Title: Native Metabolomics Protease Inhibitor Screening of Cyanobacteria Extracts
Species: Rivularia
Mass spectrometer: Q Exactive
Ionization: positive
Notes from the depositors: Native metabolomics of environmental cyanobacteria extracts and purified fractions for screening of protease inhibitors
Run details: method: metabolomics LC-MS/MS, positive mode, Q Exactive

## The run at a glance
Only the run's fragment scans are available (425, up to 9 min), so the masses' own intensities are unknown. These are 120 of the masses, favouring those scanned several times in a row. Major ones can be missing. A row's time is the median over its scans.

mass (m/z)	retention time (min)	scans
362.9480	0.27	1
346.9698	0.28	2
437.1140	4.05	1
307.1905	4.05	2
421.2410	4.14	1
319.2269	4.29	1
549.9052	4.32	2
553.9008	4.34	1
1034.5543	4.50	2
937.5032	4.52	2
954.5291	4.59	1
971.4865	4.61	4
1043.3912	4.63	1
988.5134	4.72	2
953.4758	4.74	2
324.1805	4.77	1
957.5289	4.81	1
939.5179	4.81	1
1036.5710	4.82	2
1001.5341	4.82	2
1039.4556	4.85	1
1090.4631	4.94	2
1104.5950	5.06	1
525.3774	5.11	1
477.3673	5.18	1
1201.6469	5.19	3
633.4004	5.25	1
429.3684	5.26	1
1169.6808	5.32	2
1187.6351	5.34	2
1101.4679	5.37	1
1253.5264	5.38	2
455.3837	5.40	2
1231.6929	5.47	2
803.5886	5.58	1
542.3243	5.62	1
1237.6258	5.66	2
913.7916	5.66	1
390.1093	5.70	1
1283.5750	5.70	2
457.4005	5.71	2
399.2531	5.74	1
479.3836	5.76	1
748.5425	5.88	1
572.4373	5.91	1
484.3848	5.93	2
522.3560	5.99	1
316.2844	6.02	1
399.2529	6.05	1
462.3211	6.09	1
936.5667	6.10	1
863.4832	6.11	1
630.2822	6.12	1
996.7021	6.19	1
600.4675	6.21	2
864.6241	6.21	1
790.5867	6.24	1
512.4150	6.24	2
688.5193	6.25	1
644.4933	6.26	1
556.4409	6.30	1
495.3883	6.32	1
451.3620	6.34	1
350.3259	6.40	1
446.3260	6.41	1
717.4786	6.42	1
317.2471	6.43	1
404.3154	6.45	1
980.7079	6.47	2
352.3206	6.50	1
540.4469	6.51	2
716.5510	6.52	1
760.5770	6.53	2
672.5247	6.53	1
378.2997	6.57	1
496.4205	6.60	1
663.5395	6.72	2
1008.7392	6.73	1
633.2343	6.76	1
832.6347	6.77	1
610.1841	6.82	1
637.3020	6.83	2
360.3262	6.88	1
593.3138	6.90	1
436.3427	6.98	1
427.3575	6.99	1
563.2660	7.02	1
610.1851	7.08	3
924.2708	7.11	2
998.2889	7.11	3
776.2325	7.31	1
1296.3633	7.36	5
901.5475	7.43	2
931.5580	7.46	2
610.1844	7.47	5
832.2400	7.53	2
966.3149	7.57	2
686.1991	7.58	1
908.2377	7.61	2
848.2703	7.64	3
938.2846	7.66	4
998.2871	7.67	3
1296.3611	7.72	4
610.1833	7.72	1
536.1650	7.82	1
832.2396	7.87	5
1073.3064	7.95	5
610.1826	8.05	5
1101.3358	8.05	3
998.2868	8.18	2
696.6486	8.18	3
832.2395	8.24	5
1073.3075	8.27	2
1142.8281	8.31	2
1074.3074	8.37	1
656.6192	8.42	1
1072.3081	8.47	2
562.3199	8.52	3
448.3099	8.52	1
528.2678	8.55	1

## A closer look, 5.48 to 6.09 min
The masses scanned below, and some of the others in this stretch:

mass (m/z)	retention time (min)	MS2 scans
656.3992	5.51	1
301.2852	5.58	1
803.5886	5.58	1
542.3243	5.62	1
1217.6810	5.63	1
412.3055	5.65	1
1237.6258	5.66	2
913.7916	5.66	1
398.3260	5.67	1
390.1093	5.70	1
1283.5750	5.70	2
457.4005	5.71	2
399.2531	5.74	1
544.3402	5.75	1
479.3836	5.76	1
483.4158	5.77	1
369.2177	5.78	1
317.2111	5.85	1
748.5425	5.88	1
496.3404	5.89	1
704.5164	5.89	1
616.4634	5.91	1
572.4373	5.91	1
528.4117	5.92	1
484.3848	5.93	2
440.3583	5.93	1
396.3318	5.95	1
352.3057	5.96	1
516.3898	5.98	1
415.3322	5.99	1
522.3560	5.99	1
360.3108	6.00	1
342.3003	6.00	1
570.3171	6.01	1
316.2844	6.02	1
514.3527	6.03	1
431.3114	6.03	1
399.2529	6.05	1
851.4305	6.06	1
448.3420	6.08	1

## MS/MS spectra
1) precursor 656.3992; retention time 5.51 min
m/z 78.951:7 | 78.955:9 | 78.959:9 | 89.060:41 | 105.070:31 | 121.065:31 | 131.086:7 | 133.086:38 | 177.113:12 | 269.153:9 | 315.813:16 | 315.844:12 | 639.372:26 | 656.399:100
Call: Ion C34H58NO11+, likely [M+NH4]+ of C34H54O11; structure open. (p = 0.91).
Peak assignments:
  89.060 = C4H9O2+
  105.070 = C8H9+
  121.065 = C8H9O+
  131.086 = C10H11+
  133.086 = C6H13O3+
  177.113 = C8H17O4+
  269.153 = C18H21O2+
  639.372 = C34H55O11+
  656.399 = C34H58NO11+ (precursor)
Candidates for C34H54O11 [M+NH4]+, with the chance of each:
  0.11 CC(c1ccccc1)c1ccc(OCCOCCOCCOCCOCCOCCOCCOCCOCCOCCO)cc1 (in silico)
  0.89 other

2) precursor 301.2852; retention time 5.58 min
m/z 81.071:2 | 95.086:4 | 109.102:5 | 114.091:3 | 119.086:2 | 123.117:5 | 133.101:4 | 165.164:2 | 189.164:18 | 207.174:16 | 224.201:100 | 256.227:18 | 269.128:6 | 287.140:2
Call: Losses from the precursor: C2H7N to 256.227. Ranked ion formulas (unconfirmed): C17H37N2O2+, score 0.21.

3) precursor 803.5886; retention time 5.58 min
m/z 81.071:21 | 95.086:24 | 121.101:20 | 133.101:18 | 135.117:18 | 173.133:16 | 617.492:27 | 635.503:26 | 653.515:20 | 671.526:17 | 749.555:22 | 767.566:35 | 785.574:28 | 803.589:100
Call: Small ions: 173.133 C13H17+, 135.117 C10H15+, 133.101 C10H13+, 121.101 C9H13+, 95.086 C7H11+, 81.071 C6H9+.

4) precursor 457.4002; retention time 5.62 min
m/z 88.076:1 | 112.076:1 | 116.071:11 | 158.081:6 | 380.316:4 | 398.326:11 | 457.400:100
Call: Composition C26H53N2O4+; not identified further. (p = 0.99).
Peak assignments:
  88.076 = C4H10NO+
  112.076 = C6H10NO+
  116.071 = C5H10NO2+
  158.081 = C7H12NO3+
  380.316 = C23H42NO3+
  398.326 = C23H44NO4+
  457.400 = C26H53N2O4+ (precursor)

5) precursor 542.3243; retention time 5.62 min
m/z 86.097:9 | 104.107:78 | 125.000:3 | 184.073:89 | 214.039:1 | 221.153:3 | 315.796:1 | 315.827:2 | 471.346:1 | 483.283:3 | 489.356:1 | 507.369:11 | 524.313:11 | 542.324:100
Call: LPC 20:5, C28H48NO7P, [M+H]+; lysophosphatidylcholine by its class-specific fragments.
Peak assignments:
  86.097 = C5H12N+
  104.107 = C5H14NO+
  184.073 = C5H15NO4P+
  524.313 = C28H47NO6P+
  542.324 = C28H49NO7P+ (precursor)

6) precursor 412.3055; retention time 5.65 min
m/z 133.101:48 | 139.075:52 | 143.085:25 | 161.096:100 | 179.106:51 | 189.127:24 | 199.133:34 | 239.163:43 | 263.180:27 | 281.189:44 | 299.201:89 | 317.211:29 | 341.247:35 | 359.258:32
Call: Ion C23H42NO5+, likely [M+NH4]+ of C23H38O5; structure open. (p = 0.96). Class: Fatty Acyls.
Peak assignments:
  133.101 = C10H13+
  139.075 = C8H11O2+
  143.085 = C11H11+
  161.096 = C11H13O+
  179.106 = C11H15O2+
  189.127 = C13H17O+
  199.133 = C11H19O3+
  299.201 = C20H27O2+
  317.211 = C20H29O3+
  341.247 = C23H33O2+
  359.258 = C23H35O3+

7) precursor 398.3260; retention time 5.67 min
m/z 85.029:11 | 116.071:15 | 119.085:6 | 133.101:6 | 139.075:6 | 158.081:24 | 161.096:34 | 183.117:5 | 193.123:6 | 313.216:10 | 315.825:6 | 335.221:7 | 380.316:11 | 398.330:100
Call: Best ion formula, uncertain: C23H44NO4+. (p = 0.78).
Peak assignments:
  85.029 = C4H5O2+
  116.071 = C5H10NO2+
  119.085 = C9H11+
  133.101 = C10H13+
  139.075 = C8H11O2+
  158.081 = C7H12NO3+
  161.096 = C11H13O+
  183.117 = C14H15+
  193.123 = C12H17O2+
  380.316 = C23H42NO3+
  398.330 = C23H44NO4+ (precursor)

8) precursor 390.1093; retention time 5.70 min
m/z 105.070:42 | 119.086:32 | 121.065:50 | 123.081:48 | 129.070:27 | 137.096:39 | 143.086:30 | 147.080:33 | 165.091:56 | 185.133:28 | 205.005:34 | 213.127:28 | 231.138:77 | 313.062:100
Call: Small ions: 143.086 C11H11+, 129.070 C10H9+, 119.086 C9H11+, 105.070 C8H9+. Ranked ion formulas (unconfirmed): C16H19F3N3O3S+, score 0.27.

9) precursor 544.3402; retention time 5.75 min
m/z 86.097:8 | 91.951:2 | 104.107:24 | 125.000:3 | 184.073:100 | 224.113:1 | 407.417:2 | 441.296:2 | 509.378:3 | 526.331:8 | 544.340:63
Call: LPC 20:4, C28H50NO7P, [M+H]+; lysophosphatidylcholine by its class-specific fragments. The chain is known only by its carbons and double bonds.
Peak assignments:
  86.097 = C5H12N+
  104.107 = C5H14NO+
  184.073 = C5H15NO4P+
  526.331 = C28H49NO6P+
  544.340 = C28H51NO7P+ (precursor)

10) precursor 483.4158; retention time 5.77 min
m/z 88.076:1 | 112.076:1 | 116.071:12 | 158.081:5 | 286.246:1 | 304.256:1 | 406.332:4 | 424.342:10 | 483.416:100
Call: Best ion formula, uncertain: C28H55N2O4+. (p = 0.70). Class: Carboxylic acids and derivatives.
Peak assignments:
  88.076 = C4H10NO+
  112.076 = C6H10NO+
  116.071 = C5H10NO2+
  158.081 = C7H12NO3+
  406.332 = C25H44NO3+
  424.342 = C25H46NO4+
  483.416 = C28H55N2O4+ (precursor)

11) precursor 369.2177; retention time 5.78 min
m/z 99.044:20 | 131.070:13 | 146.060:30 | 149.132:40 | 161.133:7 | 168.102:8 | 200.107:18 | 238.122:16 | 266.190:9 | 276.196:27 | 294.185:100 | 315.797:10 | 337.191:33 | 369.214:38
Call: Ion C22H29N2O3+, likely [M+H]+ of C22H28N2O3; structure open. (p = 0.78).
Peak assignments:
  99.044 = C5H7O2+
  131.070 = C6H11O3+
  146.060 = C9H8NO+
  149.132 = C11H17+
  161.133 = C12H17+
  168.102 = C9H14NO2+
  200.107 = C13H14NO+
  238.122 = C16H16NO+
  266.190 = C19H24N+
  276.196 = C17H26NO2+
  294.185 = C20H24NO+
  337.191 = C21H25N2O2+
Candidates for C22H28N2O3 [M+H]+, with the chance of each:
  0.14 CN1C(=O)N(CC(=O)c2ccccc2)C(=O)C1(C)C1(C)CC2CCC(C2)C1
  0.09 COC1CCC2(CC1)Cc1ccc(CCC3CC3)cc1C21NC(=O)NC1=O
  0.08 Zolunicant, COCCC1CC2CN3CCc4c([nH]c5ccccc45)C(C(=O)OC)(C2)C13
  0.06 CCC1C=CCC(C2(C)C(=O)N(CC(=O)c3ccccc3)C(=O)N2C)CC1
  0.04 CN1C(=O)N(CC(=O)c2ccccc2)C(=O)C1(C)C1CCC2CCC1CC2
  0.59 other

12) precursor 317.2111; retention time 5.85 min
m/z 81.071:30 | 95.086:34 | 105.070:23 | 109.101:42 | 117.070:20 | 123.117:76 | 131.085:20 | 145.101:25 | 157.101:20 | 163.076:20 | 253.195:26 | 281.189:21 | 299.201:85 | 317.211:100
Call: Composition C20H29O3+; not identified further. (p = 1.00).
Peak assignments:
  81.071 = C6H9+
  95.086 = C7H11+
  105.070 = C8H9+
  109.101 = C8H13+
  117.070 = C9H9+
  123.117 = C9H15+
  131.085 = C10H11+
  157.101 = C12H13+
  163.076 = C10H11O2+
  253.195 = C19H25+
  299.201 = C20H27O2+
  317.211 = C20H29O3+ (precursor)

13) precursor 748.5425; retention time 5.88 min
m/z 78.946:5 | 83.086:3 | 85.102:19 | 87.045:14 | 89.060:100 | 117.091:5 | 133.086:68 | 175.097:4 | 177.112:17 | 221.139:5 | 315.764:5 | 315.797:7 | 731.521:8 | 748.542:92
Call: Tentatively CCCCCCCCCCOCCOCCOCCOCCOCCOCCOCCOCCOCCOCCOCCOCCOCCO or a related isomer (C36H74O14, [M+NH4]+). (p = 0.58). Class: Organooxygen compounds.
Peak assignments:
  85.102 = C6H13+
  87.045 = C4H7O2+
  89.060 = C4H9O2+
  117.091 = C6H13O2+
  133.086 = C6H13O3+
  177.112 = C8H17O4+
  221.139 = C10H21O5+
  731.521 = C36H75O14+
  748.542 = C36H78NO14+ (precursor)

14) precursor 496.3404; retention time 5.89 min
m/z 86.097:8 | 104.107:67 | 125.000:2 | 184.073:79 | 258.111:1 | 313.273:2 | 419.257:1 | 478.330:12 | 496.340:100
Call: lysophosphatidylcholine; LPC 16:0; C24H50NO7P; [M+H]+.
Peak assignments:
  86.097 = C5H12N+
  104.107 = C5H14NO+
  184.073 = C5H15NO4P+
  478.330 = C24H49NO6P+
  496.340 = C24H51NO7P+ (precursor)

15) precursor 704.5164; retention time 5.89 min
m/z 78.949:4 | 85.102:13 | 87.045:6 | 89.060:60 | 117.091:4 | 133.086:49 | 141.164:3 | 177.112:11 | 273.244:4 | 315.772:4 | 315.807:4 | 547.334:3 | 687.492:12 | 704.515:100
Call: Tentatively CCCCCCCCCCOCCOCCOCCOCCOCCOCCOCCOCCOCCOCCOCCOCCO or a related isomer (C34H70O13, [M+NH4]+). (p = 0.52). Class: Organooxygen compounds.
Peak assignments:
  85.102 = C6H13+
  87.045 = C4H7O2+
  89.060 = C4H9O2+
  117.091 = C6H13O2+
  133.086 = C6H13O3+
  141.164 = C10H21+
  177.112 = C8H17O4+
  273.244 = C16H33O3+
  547.334 = C24H51O13+
  687.492 = C34H71O13+
  704.515 = C34H74NO13+ (precursor)

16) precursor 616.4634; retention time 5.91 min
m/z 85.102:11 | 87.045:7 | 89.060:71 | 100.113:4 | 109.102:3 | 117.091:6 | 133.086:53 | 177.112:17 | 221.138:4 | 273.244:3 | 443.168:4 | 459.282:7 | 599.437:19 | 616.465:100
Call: Composition C30H66NO11+; not identified further. (p = 0.99). Class: Organooxygen compounds.
Peak assignments:
  85.102 = C6H13+
  87.045 = C4H7O2+
  89.060 = C4H9O2+
  109.102 = C8H13+
  117.091 = C6H13O2+
  133.086 = C6H13O3+
  177.112 = C8H17O4+
  221.138 = C10H21O5+
  273.244 = C16H33O3+
  459.282 = C20H43O11+
  599.437 = C30H63O11+
  616.465 = C30H66NO11+ (precursor)

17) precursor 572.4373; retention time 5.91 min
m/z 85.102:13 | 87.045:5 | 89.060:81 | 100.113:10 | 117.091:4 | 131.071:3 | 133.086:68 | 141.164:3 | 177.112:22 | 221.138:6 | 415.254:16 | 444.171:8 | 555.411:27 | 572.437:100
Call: Composition C28H62NO10+; not identified further. (p = 0.99). Class: Organooxygen compounds.
Peak assignments:
  85.102 = C6H13+
  87.045 = C4H7O2+
  89.060 = C4H9O2+
  117.091 = C6H13O2+
  131.071 = C6H11O3+
  133.086 = C6H13O3+
  141.164 = C10H21+
  177.112 = C8H17O4+
  221.138 = C10H21O5+
  415.254 = C18H39O10+
  555.411 = C28H59O10+
  572.437 = C28H62NO10+ (precursor)

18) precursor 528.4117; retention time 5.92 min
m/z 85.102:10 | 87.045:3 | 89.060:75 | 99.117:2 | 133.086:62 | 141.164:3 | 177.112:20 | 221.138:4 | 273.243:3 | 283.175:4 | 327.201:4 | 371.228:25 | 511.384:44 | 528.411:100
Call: Tentatively CCCCCCCCCCOCCOCCOCCOCCOCCOCCOCCOCCO or a related isomer (C26H54O9, [M+NH4]+). (p = 0.60). Class: Organooxygen compounds.
Peak assignments:
  85.102 = C6H13+
  87.045 = C4H7O2+
  89.060 = C4H9O2+
  133.086 = C6H13O3+
  177.112 = C8H17O4+
  221.138 = C10H21O5+
  273.243 = C16H33O3+
  283.175 = C12H27O7+
  327.201 = C14H31O8+
  371.228 = C16H35O9+
  511.384 = C26H55O9+
  528.411 = C26H58NO9+ (precursor)

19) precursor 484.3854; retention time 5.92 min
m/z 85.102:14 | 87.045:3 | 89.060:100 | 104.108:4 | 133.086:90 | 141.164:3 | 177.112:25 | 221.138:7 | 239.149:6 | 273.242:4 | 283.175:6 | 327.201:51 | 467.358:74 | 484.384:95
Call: Tentatively CCCCCCCCCCOCCOCCOCCOCCOCCOCCOCCO or a related isomer (C24H50O8, [M+NH4]+). (p = 0.64). Class: Organooxygen compounds.
Peak assignments:
  85.102 = C6H13+
  89.060 = C4H9O2+
  133.086 = C6H13O3+
  177.112 = C8H17O4+
  221.138 = C10H21O5+
  239.149 = C10H23O6+
  283.175 = C12H27O7+
  327.201 = C14H31O8+
  467.358 = C24H51O8+
  484.384 = C24H54NO8+ (precursor)

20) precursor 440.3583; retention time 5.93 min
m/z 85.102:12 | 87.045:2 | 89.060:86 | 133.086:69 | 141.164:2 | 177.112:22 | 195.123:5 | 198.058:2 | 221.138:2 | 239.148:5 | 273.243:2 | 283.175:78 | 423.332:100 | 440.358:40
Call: Tentatively CCCCCCCCCCOCCOCCOCCOCCOCCOCCO or a related isomer (C22H46O7, [M+NH4]+). (p = 0.51). Class: Organooxygen compounds.
Peak assignments:
  85.102 = C6H13+
  89.060 = C4H9O2+
  133.086 = C6H13O3+
  177.112 = C8H17O4+
  195.123 = C8H19O5+
  239.148 = C10H23O6+
  283.175 = C12H27O7+
  423.332 = C22H47O7+
  440.358 = C22H50NO7+ (precursor)
Candidates for C22H46O7 [M+NH4]+, with the chance of each:
  0.42 CCCCCCCCCCOCCOCCOCCOCCOCCOCCO
  0.05 CCCCCCCCC(C)OCCOCCOCCOCCOCCOCCO (in silico)
  0.05 CCCCCC(CCC)COCCOCCOCCOCCOCCOCCO
  0.48 other

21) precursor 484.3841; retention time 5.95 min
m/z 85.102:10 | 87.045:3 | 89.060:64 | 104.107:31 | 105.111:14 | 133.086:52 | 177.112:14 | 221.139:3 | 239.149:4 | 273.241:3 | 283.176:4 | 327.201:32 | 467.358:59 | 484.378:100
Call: Losses from the precursor: NH3 to 467.358. Small ions: 104.107 C5H14NO+, 89.060 C4H9O2+, 85.102 C6H13+. Often a marker: 104.107 (choline), 89.060 (polyethylene glycol unit); isomers are possible.

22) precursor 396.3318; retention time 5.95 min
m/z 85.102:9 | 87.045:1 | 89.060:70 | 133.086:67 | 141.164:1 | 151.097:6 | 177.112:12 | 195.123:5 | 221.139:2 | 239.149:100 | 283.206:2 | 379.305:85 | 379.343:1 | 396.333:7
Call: Tentatively 2-[2-[2-[2-(2-decoxyethoxy)ethoxy]ethoxy]ethoxy]ethanol, CCCCCCCCCCOCCOCCOCCOCCOCCO or a related isomer (C20H42O6, [M+NH4]+). (p = 0.57). Class: Organooxygen compounds.
Peak assignments:
  85.102 = C6H13+
  89.060 = C4H9O2+
  133.086 = C6H13O3+
  151.097 = C6H15O4+
  177.112 = C8H17O4+
  195.123 = C8H19O5+
  239.149 = C10H23O6+
  379.305 = C20H43O6+
  396.333 = C20H46NO6+ (precursor)

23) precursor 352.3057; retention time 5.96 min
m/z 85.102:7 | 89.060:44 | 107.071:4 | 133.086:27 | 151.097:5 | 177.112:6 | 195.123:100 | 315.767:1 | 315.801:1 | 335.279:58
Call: Ion C18H42NO5+, likely [M+NH4]+ of C18H38O5; structure open. (p = 0.97). Class: Organooxygen compounds.
Peak assignments:
  85.102 = C6H13+
  151.097 = C6H15O4+
  195.123 = C8H19O5+
  335.279 = C18H39O5+
Candidates for C18H38O5 [M+NH4]+, with the chance of each:
  0.37 2-[2-[2-(2-decoxyethoxy)ethoxy]ethoxy]ethanol, CCCCCCCCCCOCCOCCOCCOCCO
  0.05 2-[2-[2-[2-(8-methylnonoxy)ethoxy]ethoxy]ethoxy]ethanol, CC(C)CCCCCCCOCCOCCOCCOCCO
  0.58 other

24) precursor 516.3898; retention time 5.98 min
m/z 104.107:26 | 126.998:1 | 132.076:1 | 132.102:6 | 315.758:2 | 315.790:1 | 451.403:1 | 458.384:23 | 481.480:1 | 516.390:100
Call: Tentatively LDGCC 18:1, CCCCCCCCC=CCCCCCCCC(=O)OCC(O)COC(OCC[N+](C)(C)C)C(=O)[O-] or a related isomer (C28H53NO7, [M+H]+). (p = 0.57).
Peak assignments:
  104.107 = C5H14NO+
  132.102 = C6H14NO2+
  458.384 = C26H52NO5+
  516.390 = C28H54NO7+ (precursor)

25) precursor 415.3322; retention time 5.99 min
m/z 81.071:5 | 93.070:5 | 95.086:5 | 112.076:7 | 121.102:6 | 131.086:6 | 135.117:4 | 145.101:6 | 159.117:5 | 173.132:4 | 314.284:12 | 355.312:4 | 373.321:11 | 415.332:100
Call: Losses from the precursor: C2H4O2 to 355.312. Ranked ion formulas (unconfirmed): C26H43N2O2+, score 0.70. If right, neutral C26H42N2O2, [M+H]+. Assuming C26H43N2O2+: peaks explained: 373.321 C24H41N2O+, 355.312 C24H39N2+, 314.284 C22H36N+, 173.132 C13H17+, 159.117 C12H15+, 145.101 C11H13+, 135.117 C10H15+, 131.086 C10H11+, 121.102 C9H13+, 112.076 C6H10NO+, 95.086 C7H11+, 93.070 C7H9+, 81.071 C6H9+.

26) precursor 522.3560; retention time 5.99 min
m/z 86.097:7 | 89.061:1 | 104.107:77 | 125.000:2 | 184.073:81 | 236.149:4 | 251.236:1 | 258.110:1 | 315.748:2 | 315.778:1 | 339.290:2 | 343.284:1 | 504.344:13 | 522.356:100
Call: [M+H]+ of LPC 18:1, C26H52NO7P (rule-based lipid annotation).
Peak assignments:
  86.097 = C5H12N+
  104.107 = C5H14NO+
  184.073 = C5H15NO4P+
  504.344 = C26H51NO6P+
  522.356 = C26H53NO7P+ (precursor)

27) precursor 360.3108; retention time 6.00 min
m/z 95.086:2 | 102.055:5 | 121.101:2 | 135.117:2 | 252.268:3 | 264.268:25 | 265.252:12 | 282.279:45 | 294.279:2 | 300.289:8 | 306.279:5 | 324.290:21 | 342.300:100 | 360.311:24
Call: [M+H]+ of Cer 20:0;O3, C20H41NO4; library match, given at the level the spectrum supports. Sum composition; the individual chains are not resolved. Belongs to ceramide.
Peak assignments:
  95.086 = C7H11+
  102.055 = C4H8NO2+
  121.101 = C9H13+
  135.117 = C10H15+
  252.268 = C17H34N+
  264.268 = C18H34N+
  265.252 = C18H33O+
  282.279 = C18H36NO+
  294.279 = C19H36NO+
  300.289 = C18H38NO2+
  306.279 = C20H36NO+
  324.290 = C20H38NO2+
  342.300 = C20H40NO3+
  360.311 = C20H42NO4+ (precursor)

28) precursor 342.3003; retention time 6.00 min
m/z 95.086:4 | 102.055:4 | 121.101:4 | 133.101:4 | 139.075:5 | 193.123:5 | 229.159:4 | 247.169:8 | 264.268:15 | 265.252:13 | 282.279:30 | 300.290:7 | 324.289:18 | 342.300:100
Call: Comes out with scan 27, and together they fit one molecule, C20H41NO4, as [M+H]+ there and [M+H-H2O]+ here. So this ion is probably C20H40NO3+.
Peak assignments:
  95.086 = C7H11+
  102.055 = C4H8NO2+
  121.101 = C9H13+
  133.101 = C10H13+
  139.075 = C8H11O2+
  264.268 = C18H34N+
  265.252 = C18H33O+
  282.279 = C18H36NO+
  300.290 = C18H38NO2+
  324.289 = C20H38NO2+
  342.300 = C20H40NO3+ (precursor)

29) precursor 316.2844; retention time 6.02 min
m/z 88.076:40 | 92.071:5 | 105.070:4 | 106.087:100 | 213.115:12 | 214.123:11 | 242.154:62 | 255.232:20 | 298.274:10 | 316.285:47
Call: Best ion formula, uncertain: C18H38NO3+. (p = 0.80).
Peak assignments:
  88.076 = C4H10NO+
  92.071 = C3H10NO2+
  106.087 = C4H12NO2+
  255.232 = C16H31O2+
  298.274 = C18H36NO2+
  316.285 = C18H38NO3+ (precursor)

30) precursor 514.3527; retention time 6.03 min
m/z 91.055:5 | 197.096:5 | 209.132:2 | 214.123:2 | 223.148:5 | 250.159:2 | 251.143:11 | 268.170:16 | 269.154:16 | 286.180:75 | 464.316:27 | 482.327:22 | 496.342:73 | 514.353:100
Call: Composition C31H48NO5+; not identified further. (p = 0.96).
Peak assignments:
  91.055 = C7H7+
  197.096 = C14H13O+
  223.148 = C17H19+
  251.143 = C18H19O+
  268.170 = C18H22NO+
  269.154 = C18H21O2+
  286.180 = C18H24NO2+
  464.316 = C30H42NO3+
  482.327 = C30H44NO4+
  496.342 = C31H46NO4+
  514.353 = C31H48NO5+ (precursor)

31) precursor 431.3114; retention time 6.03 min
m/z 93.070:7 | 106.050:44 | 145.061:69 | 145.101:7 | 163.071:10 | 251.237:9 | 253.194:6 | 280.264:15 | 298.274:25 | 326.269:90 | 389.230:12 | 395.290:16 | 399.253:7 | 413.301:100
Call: Ion C22H43N2O6+, likely [M+H]+ of C22H42N2O6; structure open. (p = 0.97). Class: Carboxylic acids and derivatives.
Peak assignments:
  93.070 = C7H9+
  106.050 = C3H8NO3+
  145.061 = C5H9N2O3+
  145.101 = C11H13+
  163.071 = C5H11N2O4+
  251.237 = C17H31O+
  280.264 = C18H34NO+
  298.274 = C18H36NO2+
  326.269 = C19H36NO3+
  395.290 = C22H39N2O4+
  413.301 = C22H41N2O5+

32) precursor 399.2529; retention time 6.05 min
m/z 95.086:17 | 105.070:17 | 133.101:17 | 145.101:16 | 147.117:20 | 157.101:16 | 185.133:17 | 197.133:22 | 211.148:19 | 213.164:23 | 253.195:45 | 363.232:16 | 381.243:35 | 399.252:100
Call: Composition C25H35O4+; not identified further. (p = 0.97).
Peak assignments:
  95.086 = C7H11+
  105.070 = C8H9+
  133.101 = C10H13+
  145.101 = C11H13+
  147.117 = C11H15+
  157.101 = C12H13+
  185.133 = C14H17+
  197.133 = C15H17+
  211.148 = C16H19+
  213.164 = C16H21+
  253.195 = C19H25+
  363.232 = C25H31O2+
  381.243 = C25H33O3+
  399.252 = C25H35O4+ (precursor)

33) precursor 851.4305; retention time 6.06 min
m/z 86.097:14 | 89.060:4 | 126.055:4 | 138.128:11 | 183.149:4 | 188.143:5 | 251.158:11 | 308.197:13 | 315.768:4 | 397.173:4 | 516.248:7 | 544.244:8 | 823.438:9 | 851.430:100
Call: Losses from the precursor: CO to 823.438. Small ions: 138.128 C9H16N+, 89.060 C4H9O2+, 86.097 C5H12N+. Often a marker: 89.060 (polyethylene glycol unit), 86.097 (leucine or isoleucine immonium); isomers are possible.

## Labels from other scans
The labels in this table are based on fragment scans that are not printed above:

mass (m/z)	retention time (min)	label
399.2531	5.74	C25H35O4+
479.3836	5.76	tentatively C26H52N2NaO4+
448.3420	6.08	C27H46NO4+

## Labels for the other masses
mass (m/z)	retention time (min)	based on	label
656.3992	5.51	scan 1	probably C34H54O11 [M+NH4]+
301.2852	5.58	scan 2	no label
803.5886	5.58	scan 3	no label
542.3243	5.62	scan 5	LPC 20:5, C28H48NO7P [M+H]+
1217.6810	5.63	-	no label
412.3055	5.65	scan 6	probably C23H38O5 [M+NH4]+
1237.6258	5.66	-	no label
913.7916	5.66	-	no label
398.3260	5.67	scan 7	tentatively C23H44NO4+
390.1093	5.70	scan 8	no label
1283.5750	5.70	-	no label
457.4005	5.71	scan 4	C26H53N2O4+
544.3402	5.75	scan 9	LPC 20:4, C28H50NO7P [M+H]+
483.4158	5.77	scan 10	tentatively C28H55N2O4+
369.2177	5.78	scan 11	probably C22H28N2O3 [M+H]+
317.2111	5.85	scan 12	C20H29O3+
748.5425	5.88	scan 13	tentatively CCCCCCCCCCOCCOCCOCCOCCOCCOCCOCCOCCOCCOCCOCCOCCOCCO or an isomer, C36H74O14 [M+NH4]+, usually a lab contaminant
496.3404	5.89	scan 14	LPC 16:0, C24H50NO7P [M+H]+
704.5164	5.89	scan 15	tentatively CCCCCCCCCCOCCOCCOCCOCCOCCOCCOCCOCCOCCOCCOCCOCCO or an isomer, C34H70O13 [M+NH4]+, usually a lab contaminant
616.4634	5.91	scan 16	C30H66NO11+, in a PEG-type series, so probably a contaminant
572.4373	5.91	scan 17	C28H62NO10+, in a PEG-type series, so probably a contaminant
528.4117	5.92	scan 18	tentatively CCCCCCCCCCOCCOCCOCCOCCOCCOCCOCCOCCO or an isomer, C26H54O9 [M+NH4]+, usually a lab contaminant
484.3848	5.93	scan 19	tentatively CCCCCCCCCCOCCOCCOCCOCCOCCOCCOCCO or an isomer, C24H50O8 [M+NH4]+, usually a lab contaminant
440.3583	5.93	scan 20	tentatively CCCCCCCCCCOCCOCCOCCOCCOCCOCCO or an isomer, C22H46O7 [M+NH4]+, usually a lab contaminant
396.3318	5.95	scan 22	tentatively 2-[2-[2-[2-(2-decoxyethoxy)ethoxy]ethoxy]ethoxy]ethanol or an isomer, C20H42O6 [M+NH4]+, usually a lab contaminant
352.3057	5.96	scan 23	probably C18H38O5 [M+NH4]+, in a PEG-type series, so probably a contaminant
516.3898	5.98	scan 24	tentatively LDGCC 18:1 or an isomer, C28H53NO7 [M+H]+
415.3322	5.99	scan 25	no label
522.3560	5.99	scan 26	LPC 18:1, C26H52NO7P [M+H]+
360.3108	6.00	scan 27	putatively Cer 20:0;O3, C20H41NO4 [M+H]+
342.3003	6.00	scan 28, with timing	probably [M+H-H2O]+ of the molecule that gives 360.3108 (putatively Cer 20:0;O3)
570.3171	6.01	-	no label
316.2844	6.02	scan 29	tentatively C18H38NO3+
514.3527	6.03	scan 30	C31H48NO5+
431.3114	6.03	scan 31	probably C22H42N2O6 [M+H]+
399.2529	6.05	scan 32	C25H35O4+
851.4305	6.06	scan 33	no label

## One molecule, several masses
- At 6.00 min, 2 masses probably come from one molecule, putatively Cer 20:0;O3 (C20H41NO4): 360.3108 [M+H]+ and 342.3003 [M+H-H2O]+.